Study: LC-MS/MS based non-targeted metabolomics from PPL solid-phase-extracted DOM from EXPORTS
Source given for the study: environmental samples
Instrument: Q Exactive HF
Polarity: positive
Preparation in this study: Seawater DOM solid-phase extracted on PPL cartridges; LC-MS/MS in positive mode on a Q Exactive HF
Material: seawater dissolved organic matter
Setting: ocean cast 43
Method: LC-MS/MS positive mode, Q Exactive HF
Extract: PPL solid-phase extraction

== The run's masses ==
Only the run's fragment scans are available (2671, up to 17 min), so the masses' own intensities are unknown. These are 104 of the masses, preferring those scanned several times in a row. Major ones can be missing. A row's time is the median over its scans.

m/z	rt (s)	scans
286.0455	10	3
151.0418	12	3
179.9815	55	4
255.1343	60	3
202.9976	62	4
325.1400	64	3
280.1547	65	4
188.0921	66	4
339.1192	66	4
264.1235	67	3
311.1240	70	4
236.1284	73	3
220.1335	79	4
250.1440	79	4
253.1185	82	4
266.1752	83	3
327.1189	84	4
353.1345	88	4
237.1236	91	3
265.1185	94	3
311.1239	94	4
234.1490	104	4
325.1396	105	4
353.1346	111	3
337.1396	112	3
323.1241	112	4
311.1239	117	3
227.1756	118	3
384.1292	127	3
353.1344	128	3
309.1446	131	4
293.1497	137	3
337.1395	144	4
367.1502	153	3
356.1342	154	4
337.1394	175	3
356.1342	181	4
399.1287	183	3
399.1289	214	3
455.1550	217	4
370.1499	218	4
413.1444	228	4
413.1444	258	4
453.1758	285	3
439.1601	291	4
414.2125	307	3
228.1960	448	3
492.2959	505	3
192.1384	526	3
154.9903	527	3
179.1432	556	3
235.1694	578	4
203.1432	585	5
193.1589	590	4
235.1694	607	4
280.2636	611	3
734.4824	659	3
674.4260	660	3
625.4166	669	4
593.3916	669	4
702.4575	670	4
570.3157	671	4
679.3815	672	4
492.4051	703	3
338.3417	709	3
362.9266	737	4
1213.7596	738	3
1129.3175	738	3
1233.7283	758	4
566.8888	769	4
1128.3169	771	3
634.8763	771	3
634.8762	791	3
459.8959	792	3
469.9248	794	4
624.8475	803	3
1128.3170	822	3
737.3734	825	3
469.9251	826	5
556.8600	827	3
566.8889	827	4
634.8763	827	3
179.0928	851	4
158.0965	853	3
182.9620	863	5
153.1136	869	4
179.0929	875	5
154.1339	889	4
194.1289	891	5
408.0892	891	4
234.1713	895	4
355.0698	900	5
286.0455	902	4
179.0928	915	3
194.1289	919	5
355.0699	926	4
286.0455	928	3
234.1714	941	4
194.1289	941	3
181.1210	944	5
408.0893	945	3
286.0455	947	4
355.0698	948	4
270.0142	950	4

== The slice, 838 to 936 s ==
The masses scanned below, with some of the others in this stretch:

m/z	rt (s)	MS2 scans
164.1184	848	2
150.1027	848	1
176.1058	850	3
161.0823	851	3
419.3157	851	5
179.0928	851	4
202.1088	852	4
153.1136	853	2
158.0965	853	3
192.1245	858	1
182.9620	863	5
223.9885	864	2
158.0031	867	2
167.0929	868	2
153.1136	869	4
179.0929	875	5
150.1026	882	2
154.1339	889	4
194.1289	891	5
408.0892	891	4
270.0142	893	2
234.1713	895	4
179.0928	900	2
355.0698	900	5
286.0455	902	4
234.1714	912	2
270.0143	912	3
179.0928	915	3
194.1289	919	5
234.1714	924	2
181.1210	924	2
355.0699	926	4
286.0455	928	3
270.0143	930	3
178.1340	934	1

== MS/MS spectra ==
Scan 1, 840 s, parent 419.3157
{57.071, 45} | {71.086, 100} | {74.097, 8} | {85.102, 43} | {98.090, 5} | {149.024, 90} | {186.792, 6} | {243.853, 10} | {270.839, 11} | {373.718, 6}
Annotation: Ion C26H43O4+, likely [M+H]+ of C26H42O4; structure open. Confidence 0.97.
Fragment ions:
- m/z 57.071 C4H9+
- m/z 71.086 C5H11+
- m/z 85.102 C6H13+
- m/z 149.024 C8H5O3+

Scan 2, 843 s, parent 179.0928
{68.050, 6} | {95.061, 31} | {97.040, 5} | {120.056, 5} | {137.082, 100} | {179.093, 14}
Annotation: Ion formula C8H11N4O+; adduct and structure open. Confidence 1.00.
Fragment ions:
- m/z 68.050 C4H6N+
- m/z 95.061 C5H7N2+ loss of C3H4N2O
- m/z 97.040 C4H5N2O+ loss of C4H6N2
- m/z 120.056 C6H6N3+ loss of C2H5NO
- m/z 137.082 C6H9N4+ loss of C2H2O
- m/z 179.093 precursor

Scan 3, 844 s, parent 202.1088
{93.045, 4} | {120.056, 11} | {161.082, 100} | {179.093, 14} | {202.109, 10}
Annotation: Ion formula C10H12N5+; adduct and structure open. Confidence 0.99.
Fragment ions:
- m/z 93.045 C5H5N2+
- m/z 120.056 C6H6N3+ loss of C4H6N2
- m/z 161.082 C8H9N4+ loss of C2H3N
- m/z 202.109 precursor

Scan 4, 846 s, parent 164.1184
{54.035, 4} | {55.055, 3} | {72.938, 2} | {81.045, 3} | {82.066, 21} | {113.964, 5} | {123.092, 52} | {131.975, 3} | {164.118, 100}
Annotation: Ion formula C9H14N3+; adduct and structure open. Confidence 1.00.
Fragment ions:
- m/z 54.035 C3H4N+
- m/z 55.055 C4H7+
- m/z 81.045 C4H5N2+ loss of C5H9N
- m/z 82.066 C5H8N+ loss of C4H6N2
- m/z 123.092 C7H11N2+ loss of C2H3N
- m/z 164.118 precursor

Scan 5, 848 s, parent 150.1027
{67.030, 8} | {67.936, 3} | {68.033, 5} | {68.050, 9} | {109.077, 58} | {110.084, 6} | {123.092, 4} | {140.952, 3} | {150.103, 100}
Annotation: Ion formula C8H12N3+; adduct and structure open. Confidence 0.99.
Fragment ions:
- m/z 67.030 C3H3N2+ loss of C5H9N
- m/z 68.050 C4H6N+ loss of C4H6N2
- m/z 109.077 C6H9N2+ loss of C2H3N
- m/z 123.092 C7H11N2+ loss of HCN
- m/z 150.103 precursor

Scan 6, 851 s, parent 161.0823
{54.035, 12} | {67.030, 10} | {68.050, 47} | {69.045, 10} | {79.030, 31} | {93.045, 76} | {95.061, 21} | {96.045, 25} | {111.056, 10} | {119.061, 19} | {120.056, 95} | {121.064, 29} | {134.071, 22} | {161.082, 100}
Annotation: Ion formula C8H9N4+; adduct and structure open. Confidence 1.00.
Fragment ions:
- m/z 54.035 C3H4N+
- m/z 67.030 C3H3N2+ loss of C5H6N2
- m/z 68.050 C4H6N+ loss of C4H3N3
- m/z 69.045 C3H5N2+ loss of C5H4N2
- m/z 79.030 C4H3N2+ loss of C4H6N2
- m/z 93.045 C5H5N2+ loss of C3H4N2
- m/z 95.061 C5H7N2+ loss of C3H2N2
- m/z 119.061 C7H7N2+ loss of CH2N2
- m/z 120.056 C6H6N3+ loss of C2H3N
- m/z 121.064 C6H7N3+•
- m/z 134.071 C7H8N3+ loss of HCN
- m/z 161.082 precursor

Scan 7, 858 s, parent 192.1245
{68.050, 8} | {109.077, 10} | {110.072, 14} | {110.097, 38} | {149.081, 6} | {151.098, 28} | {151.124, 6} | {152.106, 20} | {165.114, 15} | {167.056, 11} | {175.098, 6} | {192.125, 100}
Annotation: Ion formula C9H14N5+; adduct and structure open. Confidence 1.00.
Fragment ions:
- m/z 68.050 C4H6N+
- m/z 109.077 C6H9N2+ loss of C3H5N3
- m/z 110.072 C5H8N3+ loss of C4H6N2
- m/z 110.097 C7H12N+ loss of C2H2N4
- m/z 151.098 C7H11N4+ loss of C2H3N
- m/z 152.106 C7H12N4+•
- m/z 165.114 C8H13N4+ loss of HCN
- m/z 175.098 C9H11N4+ loss of NH3
- m/z 192.125 precursor

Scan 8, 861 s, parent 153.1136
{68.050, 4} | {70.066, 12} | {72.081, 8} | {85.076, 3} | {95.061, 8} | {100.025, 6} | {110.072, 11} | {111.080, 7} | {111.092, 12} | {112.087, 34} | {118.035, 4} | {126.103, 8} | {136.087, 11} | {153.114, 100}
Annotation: Ion formula C7H13N4+; adduct and structure open. Confidence 0.99.
Fragment ions:
- m/z 68.050 C4H6N+ loss of C3H7N3
- m/z 70.066 C4H8N+ loss of C3H5N3
- m/z 72.081 C4H10N+ loss of C3H3N3
- m/z 85.076 C4H9N2+ loss of C3H4N2
- m/z 95.061 C5H7N2+ loss of C2H6N2
- m/z 110.072 C5H8N3+ loss of C2H5N
- m/z 111.092 C6H11N2+ loss of CH2N2
- m/z 112.087 C5H10N3+ loss of C2H3N
- m/z 126.103 C6H12N3+ loss of HCN
- m/z 136.087 C7H10N3+ loss of NH3
- m/z 153.114 precursor

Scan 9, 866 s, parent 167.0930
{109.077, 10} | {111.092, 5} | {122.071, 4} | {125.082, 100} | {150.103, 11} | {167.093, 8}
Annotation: Ion C7H11N4O+, likely [M+H]+ of C7H10N4O; structure open. Confidence 0.91.
Fragment ions:
- m/z 109.077 C6H9N2+ loss of CH2N2O
- m/z 111.092 C6H11N2+ loss of CN2O
- m/z 122.071 C6H8N3+ loss of CH3NO
- m/z 125.082 C5H9N4+ loss of C2H2O
- m/z 167.093 precursor

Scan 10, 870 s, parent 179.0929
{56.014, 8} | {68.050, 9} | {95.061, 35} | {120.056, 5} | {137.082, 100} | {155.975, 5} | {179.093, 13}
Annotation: Ion formula C8H11N4O+; adduct and structure open. Confidence 1.00.
Fragment ions:
- m/z 56.014 C2H2NO+
- m/z 68.050 C4H6N+
- m/z 95.061 C5H7N2+ loss of C3H4N2O
- m/z 120.056 C6H6N3+ loss of C2H5NO
- m/z 137.082 C6H9N4+ loss of C2H2O
- m/z 179.093 precursor

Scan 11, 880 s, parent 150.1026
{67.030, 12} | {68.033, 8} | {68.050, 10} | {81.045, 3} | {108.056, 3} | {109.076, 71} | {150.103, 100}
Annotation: Ion formula C8H12N3+; adduct and structure open. Confidence 0.98.
Fragment ions:
- m/z 67.030 C3H3N2+ loss of C5H9N
- m/z 68.050 C4H6N+ loss of C4H6N2
- m/z 81.045 C4H5N2+ loss of C4H7N
- m/z 108.056 C5H6N3+ loss of C3H6
- m/z 109.076 C6H9N2+ loss of C2H3N
- m/z 150.103 precursor

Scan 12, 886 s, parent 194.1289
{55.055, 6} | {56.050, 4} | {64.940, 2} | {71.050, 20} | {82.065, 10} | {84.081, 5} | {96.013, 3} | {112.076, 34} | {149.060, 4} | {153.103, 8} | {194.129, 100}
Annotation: Ion formula C10H16N3O+; adduct and structure open. Confidence 0.99.
Fragment ions:
- m/z 55.055 C4H7+
- m/z 56.050 C3H6N+
- m/z 71.050 C4H7O+
- m/z 82.065 C5H8N+
- m/z 84.081 C5H10N+
- m/z 112.076 C6H10NO+ loss of C4H6N2
- m/z 153.103 C8H13N2O+ loss of C2H3N
- m/z 194.129 precursor

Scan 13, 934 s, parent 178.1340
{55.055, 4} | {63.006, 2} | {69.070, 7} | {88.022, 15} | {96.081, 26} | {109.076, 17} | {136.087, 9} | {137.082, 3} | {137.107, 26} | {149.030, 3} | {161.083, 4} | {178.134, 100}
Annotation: Ion formula C10H16N3+; adduct and structure open. Confidence 0.99.
Fragment ions:
- m/z 55.055 C4H7+
- m/z 69.070 C5H9+
- m/z 96.081 C6H10N+ loss of C4H6N2
- m/z 109.076 C6H9N2+ loss of C4H7N
- m/z 136.087 C7H10N3+ loss of C3H6
- m/z 137.107 C8H13N2+ loss of C2H3N
- m/z 178.134 precursor

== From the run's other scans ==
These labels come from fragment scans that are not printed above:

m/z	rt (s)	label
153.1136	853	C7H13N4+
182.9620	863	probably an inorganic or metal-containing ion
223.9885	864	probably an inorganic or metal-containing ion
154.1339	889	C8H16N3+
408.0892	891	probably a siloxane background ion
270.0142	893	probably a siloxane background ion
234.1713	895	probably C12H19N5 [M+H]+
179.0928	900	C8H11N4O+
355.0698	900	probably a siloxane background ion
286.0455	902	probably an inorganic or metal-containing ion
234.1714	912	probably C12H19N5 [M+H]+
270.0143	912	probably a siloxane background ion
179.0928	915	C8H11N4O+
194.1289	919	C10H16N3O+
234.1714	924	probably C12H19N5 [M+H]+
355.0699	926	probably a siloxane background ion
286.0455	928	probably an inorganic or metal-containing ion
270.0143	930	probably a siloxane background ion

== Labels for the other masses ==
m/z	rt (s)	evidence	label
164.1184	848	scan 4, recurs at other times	C9H14N3+ (perhaps background, or a peak's tail)
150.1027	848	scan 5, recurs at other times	C8H12N3+ (perhaps background, or a peak's tail)
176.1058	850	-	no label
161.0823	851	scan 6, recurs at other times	C8H9N4+ (perhaps background, or a peak's tail)
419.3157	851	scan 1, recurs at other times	probably C26H42O4 [M+H]+ (perhaps background, or a peak's tail)
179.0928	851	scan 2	C8H11N4O+
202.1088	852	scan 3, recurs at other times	C10H12N5+ (perhaps background, or a peak's tail)
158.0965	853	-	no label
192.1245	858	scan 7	C9H14N5+
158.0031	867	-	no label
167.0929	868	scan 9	probably C7H10N4O [M+H]+
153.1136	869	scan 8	C7H13N4+
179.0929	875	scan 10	C8H11N4O+
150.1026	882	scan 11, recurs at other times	C8H12N3+ (perhaps background, or a peak's tail)
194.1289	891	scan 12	C10H16N3O+
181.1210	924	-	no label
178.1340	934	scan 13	C10H16N3+